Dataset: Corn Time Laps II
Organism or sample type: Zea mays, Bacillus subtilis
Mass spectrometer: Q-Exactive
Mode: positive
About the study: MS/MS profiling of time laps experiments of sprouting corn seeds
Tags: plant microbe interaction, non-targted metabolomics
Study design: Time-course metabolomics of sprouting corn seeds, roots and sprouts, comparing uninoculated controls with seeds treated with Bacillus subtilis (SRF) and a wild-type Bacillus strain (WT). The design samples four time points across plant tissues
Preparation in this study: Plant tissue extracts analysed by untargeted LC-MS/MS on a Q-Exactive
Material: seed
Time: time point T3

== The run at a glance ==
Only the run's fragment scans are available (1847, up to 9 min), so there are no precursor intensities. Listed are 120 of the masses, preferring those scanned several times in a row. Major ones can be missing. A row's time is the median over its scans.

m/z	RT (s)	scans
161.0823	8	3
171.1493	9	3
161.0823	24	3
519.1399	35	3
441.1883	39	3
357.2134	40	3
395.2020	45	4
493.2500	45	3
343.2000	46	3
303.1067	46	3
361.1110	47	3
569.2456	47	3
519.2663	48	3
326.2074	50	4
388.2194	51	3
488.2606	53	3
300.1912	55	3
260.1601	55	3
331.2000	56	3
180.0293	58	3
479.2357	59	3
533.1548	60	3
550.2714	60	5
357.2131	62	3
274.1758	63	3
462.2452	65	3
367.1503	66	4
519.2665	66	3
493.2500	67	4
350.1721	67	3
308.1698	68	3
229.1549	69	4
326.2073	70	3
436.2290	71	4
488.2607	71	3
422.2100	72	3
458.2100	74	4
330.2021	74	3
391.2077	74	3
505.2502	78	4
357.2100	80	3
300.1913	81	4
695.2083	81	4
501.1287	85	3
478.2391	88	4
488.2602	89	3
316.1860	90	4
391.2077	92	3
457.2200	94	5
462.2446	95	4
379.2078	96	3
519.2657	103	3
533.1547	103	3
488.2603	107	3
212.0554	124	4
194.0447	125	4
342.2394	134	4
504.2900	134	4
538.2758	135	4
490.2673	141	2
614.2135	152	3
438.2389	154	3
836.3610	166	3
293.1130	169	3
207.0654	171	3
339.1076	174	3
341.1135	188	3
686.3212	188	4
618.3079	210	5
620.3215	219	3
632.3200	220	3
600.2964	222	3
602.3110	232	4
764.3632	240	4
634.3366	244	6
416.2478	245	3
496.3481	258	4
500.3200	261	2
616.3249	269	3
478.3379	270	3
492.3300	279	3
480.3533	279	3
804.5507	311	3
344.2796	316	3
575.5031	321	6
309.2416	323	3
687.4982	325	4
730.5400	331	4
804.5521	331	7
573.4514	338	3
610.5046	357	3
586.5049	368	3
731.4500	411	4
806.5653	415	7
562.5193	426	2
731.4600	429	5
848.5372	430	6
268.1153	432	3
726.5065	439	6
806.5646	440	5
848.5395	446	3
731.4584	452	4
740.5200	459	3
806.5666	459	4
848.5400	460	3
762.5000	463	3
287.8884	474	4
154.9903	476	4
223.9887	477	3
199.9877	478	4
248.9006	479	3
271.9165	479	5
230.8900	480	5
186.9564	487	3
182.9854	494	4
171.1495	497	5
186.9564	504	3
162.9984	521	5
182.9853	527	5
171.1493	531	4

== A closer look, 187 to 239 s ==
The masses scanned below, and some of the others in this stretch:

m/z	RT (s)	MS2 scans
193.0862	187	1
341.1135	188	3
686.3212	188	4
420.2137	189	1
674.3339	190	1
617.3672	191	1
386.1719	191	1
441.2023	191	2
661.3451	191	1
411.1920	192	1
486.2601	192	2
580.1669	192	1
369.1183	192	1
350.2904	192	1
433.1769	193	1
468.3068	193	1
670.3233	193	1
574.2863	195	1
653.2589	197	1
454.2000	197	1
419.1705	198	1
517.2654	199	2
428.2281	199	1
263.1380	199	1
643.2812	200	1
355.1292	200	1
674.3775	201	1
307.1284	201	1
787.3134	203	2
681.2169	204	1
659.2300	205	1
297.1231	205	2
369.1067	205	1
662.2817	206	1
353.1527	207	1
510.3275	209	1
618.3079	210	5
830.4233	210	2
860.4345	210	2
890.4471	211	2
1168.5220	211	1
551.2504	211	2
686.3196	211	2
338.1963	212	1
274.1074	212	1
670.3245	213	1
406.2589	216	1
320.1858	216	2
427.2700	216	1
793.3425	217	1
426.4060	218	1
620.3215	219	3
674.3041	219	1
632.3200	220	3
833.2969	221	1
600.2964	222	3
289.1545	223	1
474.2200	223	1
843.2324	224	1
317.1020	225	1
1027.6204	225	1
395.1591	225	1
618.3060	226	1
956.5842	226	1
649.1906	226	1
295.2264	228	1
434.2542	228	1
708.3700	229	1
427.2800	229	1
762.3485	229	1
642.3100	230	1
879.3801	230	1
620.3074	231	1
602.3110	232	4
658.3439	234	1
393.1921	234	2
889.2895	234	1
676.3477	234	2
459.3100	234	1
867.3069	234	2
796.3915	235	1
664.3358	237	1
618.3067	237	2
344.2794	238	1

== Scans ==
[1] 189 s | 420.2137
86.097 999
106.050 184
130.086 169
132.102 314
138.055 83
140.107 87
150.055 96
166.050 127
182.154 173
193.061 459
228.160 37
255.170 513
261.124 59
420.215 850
Best ion formula, uncertain: C21H30N3O6+.
Peak formulas, by exact mass: m/z 86.097 C5H12N+ | m/z 106.050 C3H8NO3+ | m/z 130.086 C6H12NO2+ | m/z 132.102 C6H14NO2+ | m/z 138.055 C7H8NO2+ | m/z 140.107 C8H14NO+ | m/z 150.055 C8H8NO2+ | m/z 166.050 C8H8NO3+ | m/z 182.154 C11H20NO+ | m/z 193.061 C9H9N2O3+ | m/z 255.170 C13H23N2O3+ | m/z 261.124 C14H17N2O3+ | m/z 420.215 C21H30N3O6+ precursor

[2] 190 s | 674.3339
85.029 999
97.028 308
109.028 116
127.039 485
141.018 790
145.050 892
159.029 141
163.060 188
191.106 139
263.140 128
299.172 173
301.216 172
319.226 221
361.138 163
Likely formula C32H48O14 ([M+NH4]+, ion C32H52NO14+).
Peak formulas, by exact mass: m/z 85.029 C4H5O2+ | m/z 97.028 C5H5O2+ | m/z 109.028 C6H5O2+ | m/z 127.039 C6H7O3+ | m/z 141.018 C6H5O4+ | m/z 145.050 C6H9O4+ | m/z 159.029 C6H7O5+ | m/z 163.060 C6H11O5+ | m/z 191.106 C12H15O2+ | m/z 299.172 C15H25NO5+• | m/z 301.216 C20H29O2+ | m/z 319.226 C20H31O3+ | m/z 361.138 C15H23NO9+•

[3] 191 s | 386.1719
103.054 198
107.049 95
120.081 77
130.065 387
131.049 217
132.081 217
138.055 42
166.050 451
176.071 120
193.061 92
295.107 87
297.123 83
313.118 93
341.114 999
Best ion formula, uncertain: C20H24N3O5+.
Peak formulas, by exact mass: m/z 103.054 C8H7+ | m/z 107.049 C7H7O+ | m/z 120.081 C8H10N+ | m/z 130.065 C9H8N+ | m/z 131.049 C9H7O+ | m/z 132.081 C9H10N+ | m/z 138.055 C7H8NO2+ | m/z 166.050 C8H8NO3+ | m/z 176.071 C10H10NO2+ | m/z 193.061 C9H9N2O3+ | m/z 295.107 C17H15N2O3+ (C3H9NO2 lost) | m/z 297.123 C17H17N2O3+ (C3H7NO2 lost) | m/z 313.118 C17H17N2O4+ (C3H7NO lost) | m/z 341.114 C18H17N2O5+ (C2H7N lost)

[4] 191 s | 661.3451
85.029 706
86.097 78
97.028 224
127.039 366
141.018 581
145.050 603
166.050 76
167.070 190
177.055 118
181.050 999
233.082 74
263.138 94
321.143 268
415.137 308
Small ions: 127.039 C6H7O3+, 86.097 C5H12N+, 85.029 C4H5O2+. No formula scored well. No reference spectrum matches.

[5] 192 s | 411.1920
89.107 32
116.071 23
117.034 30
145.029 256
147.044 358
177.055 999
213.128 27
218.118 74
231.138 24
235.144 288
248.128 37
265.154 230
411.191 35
Likely COc1cc(C=CC(=O)NCCCCNC(=O)C=Cc2ccc(O)cc2)ccc1O (C23H26N2O5, [M+H]+). Class: Cinnamic acids and derivatives.
Peak formulas, by exact mass: m/z 145.029 C9H5O2+ | m/z 147.044 C9H7O2+ coumaroyl acylium | m/z 177.055 C10H9O3+ feruloyl acylium | m/z 218.118 C13H16NO2+ (*CCCCNC(=O)C=Cc1ccc(O)cc1) | m/z 235.144 C13H19N2O2+ (*NCCCCNC(=O)C=Cc1ccc(O)cc1) | m/z 265.154 C14H21N2O3+ | m/z 411.191 C23H27N2O5+ precursor
Ranked candidates for C23H26N2O5 [M+H]+: COc1cc(C=CC(=O)NCCCCNC(=O)C=Cc2ccc(O)cc2)ccc1O: 0.73 | Coumaroyl feruloylputrescine, COc1cc(C=CC(=O)N(CCCCN)C(=O)C=Cc2ccc(O)cc2)ccc1O: 0.04 | not listed: 0.23

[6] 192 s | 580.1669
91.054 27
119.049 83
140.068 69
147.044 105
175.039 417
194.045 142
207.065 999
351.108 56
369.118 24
Likely formula C26H29NO14 ([M+H]+, ion C26H30NO14+). Class: Cinnamic acids and derivatives.
Peak formulas, by exact mass: m/z 119.049 C8H7O+ | m/z 147.044 C9H7O2+ | m/z 175.039 C10H7O3+ | m/z 194.045 C9H8NO4+ | m/z 207.065 C11H11O4+ | m/z 351.108 C17H19O8+

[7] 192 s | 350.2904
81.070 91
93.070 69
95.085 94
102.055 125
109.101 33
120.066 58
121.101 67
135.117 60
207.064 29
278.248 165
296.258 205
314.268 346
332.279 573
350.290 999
Likely formula C18H39NO5 ([M+H]+, ion C18H40NO5+).
Peak formulas, by exact mass: m/z 81.070 C6H9+ | m/z 93.070 C7H9+ | m/z 95.085 C7H11+ | m/z 102.055 C4H8NO2+ | m/z 109.101 C8H13+ | m/z 120.066 C4H10NO3+ | m/z 121.101 C9H13+ | m/z 135.117 C10H15+ | m/z 278.248 C18H32NO+ | m/z 296.258 C18H34NO2+ (3 H2O lost) | m/z 314.268 C18H36NO3+ (2 H2O lost) | m/z 332.279 C18H38NO4+ (H2O lost) | m/z 350.290 C18H40NO5+ precursor

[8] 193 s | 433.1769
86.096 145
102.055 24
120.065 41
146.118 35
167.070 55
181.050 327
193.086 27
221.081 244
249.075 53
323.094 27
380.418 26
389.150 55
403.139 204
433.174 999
Small ions: 120.065 C4H10NO3+, 102.055 C4H8NO2+, 86.096 C5H12N+. Commonly read as 86.096 (leucine or isoleucine immonium), though other structures fit. No formula scored well. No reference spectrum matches.

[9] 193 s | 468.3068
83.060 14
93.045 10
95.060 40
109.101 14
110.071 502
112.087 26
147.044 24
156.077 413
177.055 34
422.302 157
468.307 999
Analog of *NC(Cc1cnc[nH]1)C(=O)O with * = one 13:1 alkyl chain; mass difference +132.0423, +C5H8O4. (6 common, 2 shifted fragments) Ion C24H42N3O6+, neutral C24H41N3O6. The link is tentative.
Peak formulas, by exact mass: m/z 83.060 C4H7N2+ | m/z 95.060 C5H7N2+ | m/z 110.071 C5H8N3+ | m/z 112.087 C5H10N3+ | m/z 156.077 C6H10N3O2+ | m/z 422.302 C23H40N3O4+ (CH2O2 lost) | m/z 468.307 C24H42N3O6+ precursor

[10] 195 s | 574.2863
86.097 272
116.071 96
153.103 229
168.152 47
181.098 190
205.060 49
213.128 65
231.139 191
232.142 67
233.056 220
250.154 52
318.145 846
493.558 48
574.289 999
Small ions: 153.103 C8H13N2O+, 116.071 C5H10NO2+, 86.097 C5H12N+. Commonly read as 86.097 (leucine or isoleucine immonium), though other structures fit. No formula scored well. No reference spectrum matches.

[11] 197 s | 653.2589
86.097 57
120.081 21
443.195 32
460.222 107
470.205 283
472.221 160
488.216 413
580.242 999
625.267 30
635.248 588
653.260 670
Formula only (level 4): C33H40ClF3N2O6, [M+H]+.
Peak formulas, by exact mass: m/z 86.097 C5H12N+ | m/z 580.242 C31H38ClF3NO4+ (C2H3NO2 lost) | m/z 635.248 C33H39ClF3N2O5+ (H2O lost) | m/z 653.260 C33H41ClF3N2O6+ precursor

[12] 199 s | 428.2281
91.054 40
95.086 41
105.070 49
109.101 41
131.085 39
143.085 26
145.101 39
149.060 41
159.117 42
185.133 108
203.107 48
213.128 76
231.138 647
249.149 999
Likely formula C21H30O8 ([M+NH4]+, ion C21H34NO8+). Class: Prenol lipids.
Peak formulas, by exact mass: m/z 95.086 C7H11+ | m/z 105.070 C8H9+ | m/z 109.101 C8H13+ | m/z 149.060 C9H9O2+ | m/z 159.117 C12H15+ | m/z 185.133 C14H17+ | m/z 203.107 C13H15O2+ | m/z 213.128 C15H17O+ | m/z 231.138 C15H19O2+ | m/z 249.149 C15H21O3+

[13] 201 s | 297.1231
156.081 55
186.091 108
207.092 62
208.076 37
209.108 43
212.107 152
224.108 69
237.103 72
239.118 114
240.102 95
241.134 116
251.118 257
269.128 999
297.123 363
Likely formula C17H16N2O3 ([M+H]+, ion C17H17N2O3+).
Peak formulas, by exact mass: m/z 156.081 C11H10N+ | m/z 186.091 C12H12NO+ | m/z 207.092 C14H11N2+ (C3H6O3 lost) | m/z 209.108 C14H13N2+ (C3H4O3 lost) | m/z 212.107 C14H14NO+ (C3H3NO2 lost) | m/z 224.108 C15H14NO+ (C2H3NO2 lost) | m/z 237.103 C15H13N2O+ (C2H4O2 lost) | m/z 239.118 C15H15N2O+ (C2H2O2 lost) | m/z 240.102 C15H14NO2+ (C2H3NO lost) | m/z 241.134 C15H17N2O+ (C2O2 lost) | m/z 251.118 C16H15N2O+ (CH2O2 lost) | m/z 269.128 C16H17N2O2+ (CO lost) | m/z 297.123 C17H17N2O3+ precursor

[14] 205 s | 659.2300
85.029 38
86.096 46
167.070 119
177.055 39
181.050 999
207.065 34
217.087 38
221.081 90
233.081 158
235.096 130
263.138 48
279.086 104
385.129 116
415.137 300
Likely formula C33H38O14 ([M+H]+, ion C33H39O14+). Class: Furanoid lignans.
Peak formulas, by exact mass: m/z 167.070 C9H11O3+ | m/z 181.050 C9H9O4+ | m/z 221.081 C12H13O4+ | m/z 233.081 C13H13O4+ | m/z 235.096 C13H15O4+ | m/z 279.086 C14H15O6+ | m/z 385.129 C21H21O7+ | m/z 415.137 C22H23O8+

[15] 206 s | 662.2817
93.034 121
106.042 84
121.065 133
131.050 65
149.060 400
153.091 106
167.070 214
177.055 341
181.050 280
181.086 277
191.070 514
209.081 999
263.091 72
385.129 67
Likely formula C33H40O13 ([M+NH4]+, ion C33H44NO13+).
Peak formulas, by exact mass: m/z 93.034 C6H5O+ | m/z 121.065 C8H9O+ | m/z 131.050 C9H7O+ | m/z 149.060 C9H9O2+ | m/z 153.091 C9H13O2+ | m/z 167.070 C9H11O3+ | m/z 177.055 C10H9O3+ | m/z 181.050 C9H9O4+ | m/z 181.086 C10H13O3+ | m/z 191.070 C11H11O3+ | m/z 209.081 C11H13O4+ | m/z 263.091 C14H15O5+ | m/z 385.129 C21H21O7+

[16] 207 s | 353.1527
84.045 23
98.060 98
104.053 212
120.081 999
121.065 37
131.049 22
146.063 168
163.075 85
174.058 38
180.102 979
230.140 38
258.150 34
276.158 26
Likely formula C17H24N2O4S ([M+H]+, ion C17H25N2O4S+). Class: Carboxylic acids and derivatives.
Peak formulas, by exact mass: m/z 98.060 C5H8NO+ | m/z 104.053 C4H10NS+ | m/z 120.081 C8H10N+ | m/z 146.063 C6H12NOS+ | m/z 163.075 C10H11O2+ | m/z 180.102 C10H14NO2+
Ranked candidates for C17H24N2O4S [M+H]+: COC(=O)C(Cc1ccccc1)NC(=O)C(CCSC)NC(C)=O (in silico): 0.23 | not listed: 0.77

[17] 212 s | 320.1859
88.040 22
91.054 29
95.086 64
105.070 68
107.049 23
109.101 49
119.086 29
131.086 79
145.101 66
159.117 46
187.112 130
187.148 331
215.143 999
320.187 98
Composition C18H26NO4+; not identified further.
Peak formulas, by exact mass: m/z 95.086 C7H11+ | m/z 105.070 C8H9+ | m/z 109.101 C8H13+ | m/z 131.086 C10H11+ | m/z 145.101 C11H13+ | m/z 159.117 C12H15+ | m/z 187.112 C13H15O+ | m/z 187.148 C14H19+ | m/z 215.143 C15H19O+ | m/z 320.187 C18H26NO4+ precursor

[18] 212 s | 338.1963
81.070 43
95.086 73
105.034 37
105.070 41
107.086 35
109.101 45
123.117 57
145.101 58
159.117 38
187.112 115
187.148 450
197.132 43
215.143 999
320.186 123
Likely formula C18H27NO5 ([M+H]+, ion C18H28NO5+).
Peak formulas, by exact mass: m/z 81.070 C6H9+ | m/z 95.086 C7H11+ | m/z 105.070 C8H9+ | m/z 109.101 C8H13+ | m/z 123.117 C9H15+ | m/z 145.101 C11H13+ | m/z 187.112 C13H15O+ | m/z 187.148 C14H19+ | m/z 197.132 C15H17+ | m/z 215.143 C15H19O+ | m/z 320.186 C18H26NO4+ (H2O lost)

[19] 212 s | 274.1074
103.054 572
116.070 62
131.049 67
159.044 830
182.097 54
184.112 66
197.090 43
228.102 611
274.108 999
Likely formula C15H15NO4 ([M+H]+, ion C15H16NO4+). Class: Carboxylic acids and derivatives.
Peak formulas, by exact mass: m/z 103.054 C8H7+ | m/z 116.070 C5H10NO2+ | m/z 131.049 C9H7O+ | m/z 159.044 C10H7O2+ | m/z 182.097 C13H12N+ (C2H4O4 lost) | m/z 184.112 C13H14N+ (C2H2O4 lost) | m/z 228.102 C14H14NO2+ (CH2O2 lost) | m/z 274.108 C15H16NO4+ precursor
Ranked candidates for C15H15NO4 [M+H]+: O=C(O)C(C#Cc1ccccc1)N1CCCC1C(=O)O (in silico): 0.09 | C#Cc1ccccc1C(C(=O)O)N1CCCC1C(=O)O (in silico): 0.03 | not listed: 0.88

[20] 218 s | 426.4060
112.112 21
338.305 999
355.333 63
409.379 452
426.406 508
Likely formula C25H51N3O2 ([M+H]+, ion C25H52N3O2+).
Peak formulas, by exact mass: m/z 338.305 C21H40NO2+ (C4H12N2 lost) | m/z 355.333 C21H43N2O2+ (C4H9N lost) | m/z 409.379 C25H49N2O2+ (NH3 lost) | m/z 426.406 C25H52N3O2+ precursor
Ranked candidates for C25H51N3O2 [M+H]+: CCCCCCCCCC(=O)CCCCCCCC(=O)NCCCNCCCCN (in silico): 0.09 | CCCCCCCCCCC(=O)CCCCCCC(=O)NCCCNCCCCN (in silico): 0.04 | not listed: 0.87

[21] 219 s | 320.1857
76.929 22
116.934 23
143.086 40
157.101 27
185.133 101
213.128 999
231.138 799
Comes out with scan 18, and the two masses fit one molecule, C18H27NO5, as [M+H]+ there and [M+H-H2O]+ here. The ion is then C18H26NO4+.
Peak formulas, by exact mass: m/z 143.086 C11H11+ | m/z 185.133 C14H17+ | m/z 213.128 C15H17O+ | m/z 231.138 C15H19O2+ (C3H7NO2 lost)

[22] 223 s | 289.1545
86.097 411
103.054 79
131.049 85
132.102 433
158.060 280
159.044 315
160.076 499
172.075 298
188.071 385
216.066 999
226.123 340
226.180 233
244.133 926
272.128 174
Likely formula C16H20N2O3 ([M+H]+, ion C16H21N2O3+).
Peak formulas, by exact mass: m/z 86.097 C5H12N+ | m/z 103.054 C8H7+ | m/z 131.049 C9H7O+ | m/z 132.102 C6H14NO2+ | m/z 158.060 C10H8NO+ | m/z 159.044 C10H7O2+ | m/z 160.076 C10H10NO+ | m/z 172.075 C11H10NO+ | m/z 188.071 C11H10NO2+ | m/z 216.066 C12H10NO3+ (C4H11N lost) | m/z 226.123 C15H16NO+ (CH5NO2 lost) | m/z 244.133 C15H18NO2+ (CH3NO lost) | m/z 272.128 C16H18NO3+ (NH3 lost)

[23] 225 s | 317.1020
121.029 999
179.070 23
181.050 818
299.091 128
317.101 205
Likely formula C17H16O6 ([M+H]+, ion C17H17O6+).
Peak formulas, by exact mass: m/z 121.029 C7H5O2+ | m/z 181.050 C9H9O4+ | m/z 299.091 C17H15O5+ (H2O lost) | m/z 317.101 C17H17O6+ precursor
Ranked candidates for C17H16O6 [M+H]+: COc1cc(O)c(C(=O)CC(=O)c2ccc(O)cc2)c(OC)c1: 0.24 | not listed: 0.76

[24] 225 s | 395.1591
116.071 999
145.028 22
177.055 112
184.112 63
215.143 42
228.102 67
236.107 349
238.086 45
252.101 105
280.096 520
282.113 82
Likely formula C22H22N2O5 ([M+H]+, ion C22H23N2O5+). Class: Carboxylic acids and derivatives.
Peak formulas, by exact mass: m/z 116.071 C5H10NO2+ | m/z 177.055 C10H9O3+ | m/z 184.112 C13H14N+ | m/z 215.143 C15H19O+ | m/z 228.102 C14H14NO2+ | m/z 236.107 C16H14NO+ | m/z 238.086 C15H12NO2+ | m/z 252.101 C16H14NO2+ | m/z 280.096 C17H14NO3+ | m/z 282.113 C17H16NO3+

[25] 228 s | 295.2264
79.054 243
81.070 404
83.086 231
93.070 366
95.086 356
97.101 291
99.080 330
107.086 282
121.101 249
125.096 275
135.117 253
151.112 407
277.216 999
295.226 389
Composition C18H31O3+; not identified further. Class: Fatty Acyls. Possibly formed in the source.
Peak formulas, by exact mass: m/z 79.054 C6H7+ | m/z 81.070 C6H9+ | m/z 83.086 C6H11+ | m/z 93.070 C7H9+ | m/z 95.086 C7H11+ | m/z 97.101 C7H13+ | m/z 99.080 C6H11O+ | m/z 107.086 C8H11+ | m/z 121.101 C9H13+ | m/z 125.096 C8H13O+ | m/z 135.117 C10H15+ | m/z 151.112 C10H15O+ | m/z 277.216 C18H29O2+ (H2O lost) | m/z 295.226 C18H31O3+ precursor

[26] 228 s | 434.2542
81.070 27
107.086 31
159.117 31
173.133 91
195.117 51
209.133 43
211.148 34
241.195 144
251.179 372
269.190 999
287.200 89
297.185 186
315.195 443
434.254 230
Composition C24H36NO6+; not identified further. Class: Prenol lipids.
Peak formulas, by exact mass: m/z 173.133 C13H17+ | m/z 195.117 C15H15+ | m/z 209.133 C16H17+ | m/z 241.195 C18H25+ | m/z 251.179 C19H23+ | m/z 269.190 C19H25O+ | m/z 287.200 C19H27O2+ | m/z 297.185 C20H25O2+ | m/z 315.195 C20H27O3+ | m/z 434.254 C24H36NO6+ precursor

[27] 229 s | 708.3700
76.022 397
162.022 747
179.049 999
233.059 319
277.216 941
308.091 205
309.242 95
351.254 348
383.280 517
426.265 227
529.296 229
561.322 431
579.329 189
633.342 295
Mass differences fit C5H7NO3 to 579.329. No formula scored well. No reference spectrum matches.

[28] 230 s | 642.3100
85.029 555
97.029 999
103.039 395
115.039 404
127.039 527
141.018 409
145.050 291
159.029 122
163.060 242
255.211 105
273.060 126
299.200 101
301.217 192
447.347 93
Small ions: 127.039 C6H7O3+, 115.039 C5H7O3+, 103.039 C4H7O3+, 97.029 C5H5O2+, 85.029 C4H5O2+. Formula candidates: C31H48NO13+, score 0.22. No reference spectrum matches.

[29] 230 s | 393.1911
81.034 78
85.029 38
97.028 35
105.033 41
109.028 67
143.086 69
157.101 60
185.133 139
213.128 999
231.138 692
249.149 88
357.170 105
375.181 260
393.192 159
Composition C21H29O7+; not identified further.
Peak formulas, by exact mass: m/z 81.034 C5H5O+ | m/z 105.033 C7H5O+ | m/z 109.028 C6H5O2+ | m/z 143.086 C11H11+ | m/z 157.101 C12H13+ | m/z 185.133 C14H17+ | m/z 213.128 C15H17O+ | m/z 231.138 C15H19O2+ | m/z 249.149 C15H21O3+ | m/z 357.170 C21H25O5+ (2 H2O lost) | m/z 375.181 C21H27O6+ (H2O lost) | m/z 393.192 C21H29O7+ precursor

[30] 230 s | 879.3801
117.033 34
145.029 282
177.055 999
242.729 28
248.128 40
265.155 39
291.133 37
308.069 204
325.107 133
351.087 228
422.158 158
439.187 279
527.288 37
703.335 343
Likely formula C48H54N4O12 ([M+H]+, ion C48H55N4O12+).
Peak formulas, by exact mass: m/z 145.029 C9H5O2+ | m/z 177.055 C10H9O3+ | m/z 439.187 C24H27N2O6+
Ranked candidates for C48H54N4O12 [M+H]+: COc1cc(C=CC(=O)NCCCCNC(=O)C=Cc2cc(OC)c3c(c2)C(C(=O)NCCCCNC(=O)C=Cc2ccc(O)c(OC)c2)C(c2ccc(O)c(OC)c2)O3)ccc1O (in silico): 0.14 | not listed: 0.86

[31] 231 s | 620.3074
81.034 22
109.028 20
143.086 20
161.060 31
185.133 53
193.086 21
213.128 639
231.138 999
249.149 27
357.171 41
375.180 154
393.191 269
Best ion formula, uncertain: C32H46NO11+.
Peak formulas, by exact mass: m/z 185.133 C14H17+ | m/z 213.128 C15H17O+ | m/z 231.138 C15H19O2+ | m/z 357.171 C21H25O5+ | m/z 375.180 C21H27O6+ | m/z 393.191 C21H29O7+
Ranked candidates for C32H42O11 [M+NH4]+: CCCCCOC1CC(C)(O)C23OC(C)(C)C(CC(OC(=O)c4ccco4)C2(C)C1OC(C)=O)C3OC(=O)c1ccco1: 0.34 | CCCC(C)OC1CC(C)(O)C23OC(C)(C)C(CC(OC(=O)c4ccco4)C2(C)C1OC(C)=O)C3OC(=O)c1ccco1: 0.09 | not listed: 0.57

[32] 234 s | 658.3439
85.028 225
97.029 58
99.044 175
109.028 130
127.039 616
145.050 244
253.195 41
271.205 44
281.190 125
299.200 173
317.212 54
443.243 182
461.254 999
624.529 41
Best ion formula, uncertain: C32H52NO13+.
Peak formulas, by exact mass: m/z 85.028 C4H5O2+ | m/z 97.029 C5H5O2+ | m/z 99.044 C5H7O2+ | m/z 109.028 C6H5O2+ | m/z 127.039 C6H7O3+ | m/z 145.050 C6H9O4+ | m/z 253.195 C19H25+ | m/z 271.205 C19H27O+ | m/z 281.190 C20H25O+ | m/z 299.200 C20H27O2+ | m/z 317.212 C20H29O3+ | m/z 461.254 C26H37O7+

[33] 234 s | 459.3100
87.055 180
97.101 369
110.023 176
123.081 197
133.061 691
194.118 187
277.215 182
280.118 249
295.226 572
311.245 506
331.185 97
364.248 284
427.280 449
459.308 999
Small ions: 123.081 C8H11O+, 110.023 C5H4NO2+, 97.101 C7H13+, 87.055 C3H7N2O+. No formula scored well. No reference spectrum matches.

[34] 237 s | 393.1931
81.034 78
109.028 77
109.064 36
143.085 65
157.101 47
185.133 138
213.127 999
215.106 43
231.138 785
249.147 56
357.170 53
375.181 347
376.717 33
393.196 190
Composition C21H29O7+; not identified further.
Peak formulas, by exact mass: m/z 81.034 C5H5O+ | m/z 109.028 C6H5O2+ | m/z 143.085 C11H11+ | m/z 157.101 C12H13+ | m/z 185.133 C14H17+ | m/z 213.127 C15H17O+ | m/z 215.106 C14H15O2+ | m/z 231.138 C15H19O2+ | m/z 357.170 C21H25O5+ (2 H2O lost) | m/z 375.181 C21H27O6+ (H2O lost)

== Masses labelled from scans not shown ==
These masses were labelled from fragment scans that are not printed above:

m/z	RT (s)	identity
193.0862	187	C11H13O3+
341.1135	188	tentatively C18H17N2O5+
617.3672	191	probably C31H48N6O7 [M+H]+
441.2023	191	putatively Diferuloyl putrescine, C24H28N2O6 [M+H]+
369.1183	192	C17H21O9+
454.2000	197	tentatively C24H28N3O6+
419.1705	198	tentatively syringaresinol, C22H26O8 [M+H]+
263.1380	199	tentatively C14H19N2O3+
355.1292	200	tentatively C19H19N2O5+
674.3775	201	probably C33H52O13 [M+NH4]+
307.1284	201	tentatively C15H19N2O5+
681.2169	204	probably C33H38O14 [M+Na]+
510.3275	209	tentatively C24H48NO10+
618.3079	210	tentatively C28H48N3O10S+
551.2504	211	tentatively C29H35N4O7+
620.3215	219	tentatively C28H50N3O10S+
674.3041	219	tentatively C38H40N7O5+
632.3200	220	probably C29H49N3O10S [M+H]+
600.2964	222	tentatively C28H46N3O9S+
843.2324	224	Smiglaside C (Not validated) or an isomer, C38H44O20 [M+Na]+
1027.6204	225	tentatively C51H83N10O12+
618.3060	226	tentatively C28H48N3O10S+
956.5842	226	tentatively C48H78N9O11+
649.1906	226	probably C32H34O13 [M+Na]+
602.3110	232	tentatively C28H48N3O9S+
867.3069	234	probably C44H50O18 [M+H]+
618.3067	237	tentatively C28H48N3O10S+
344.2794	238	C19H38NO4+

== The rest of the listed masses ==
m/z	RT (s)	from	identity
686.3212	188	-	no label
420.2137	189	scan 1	tentatively C21H30N3O6+
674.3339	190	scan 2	probably C32H48O14 [M+NH4]+
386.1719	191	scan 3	tentatively C20H24N3O5+
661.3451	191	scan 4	no label
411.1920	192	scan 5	likely COc1cc(C=CC(=O)NCCCCNC(=O)C=Cc2ccc(O)cc2)ccc1O, C23H26N2O5 [M+H]+
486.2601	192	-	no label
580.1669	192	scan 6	probably C26H29NO14 [M+H]+
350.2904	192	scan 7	probably C18H39NO5 [M+H]+
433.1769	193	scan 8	no label
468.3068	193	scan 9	C24H42N3O6+
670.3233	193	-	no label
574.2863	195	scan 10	no label
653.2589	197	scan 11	probably C33H40ClF3N2O6 [M+H]+
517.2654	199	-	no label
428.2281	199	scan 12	probably C21H30O8 [M+NH4]+
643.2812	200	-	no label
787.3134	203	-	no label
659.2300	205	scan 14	probably C33H38O14 [M+H]+
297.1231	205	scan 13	probably C17H16N2O3 [M+H]+
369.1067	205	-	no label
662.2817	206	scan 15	probably C33H40O13 [M+NH4]+
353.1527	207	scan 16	probably C17H24N2O4S [M+H]+
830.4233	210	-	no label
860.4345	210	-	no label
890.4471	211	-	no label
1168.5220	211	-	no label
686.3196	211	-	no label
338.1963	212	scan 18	probably C18H27NO5 [M+H]+
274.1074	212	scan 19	probably C15H15NO4 [M+H]+
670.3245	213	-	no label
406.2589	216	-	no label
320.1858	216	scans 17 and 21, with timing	probably [M+H-H2O]+ of the molecule that gives 338.1963 (C18H27NO5)
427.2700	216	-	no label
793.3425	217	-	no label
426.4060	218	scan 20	probably C25H51N3O2 [M+H]+
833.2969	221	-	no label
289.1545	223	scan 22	probably C16H20N2O3 [M+H]+
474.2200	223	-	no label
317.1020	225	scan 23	probably C17H16O6 [M+H]+
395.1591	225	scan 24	probably C22H22N2O5 [M+H]+
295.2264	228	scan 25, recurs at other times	C18H31O3+ (perhaps background, or a peak's tail)
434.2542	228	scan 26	C24H36NO6+
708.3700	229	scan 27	no label
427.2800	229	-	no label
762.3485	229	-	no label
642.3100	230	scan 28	no label
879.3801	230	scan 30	probably C48H54N4O12 [M+H]+
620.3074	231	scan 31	tentatively C32H46NO11+
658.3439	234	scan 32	tentatively C32H52NO13+
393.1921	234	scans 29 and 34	C21H29O7+
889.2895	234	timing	probably [M+Na]+ of the molecule that gives 867.3069 (C44H50O18)
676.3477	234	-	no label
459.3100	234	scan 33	no label
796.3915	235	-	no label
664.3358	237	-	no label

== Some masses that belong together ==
- At 212 s, 2 masses probably come from one molecule, C18H27NO5: 338.1963 [M+H]+ and 320.1858 [M+H-H2O]+.
- At 234 s, 2 masses probably come from one molecule, C44H50O18: 867.3069 [M+H]+ and 889.2895 [M+Na]+.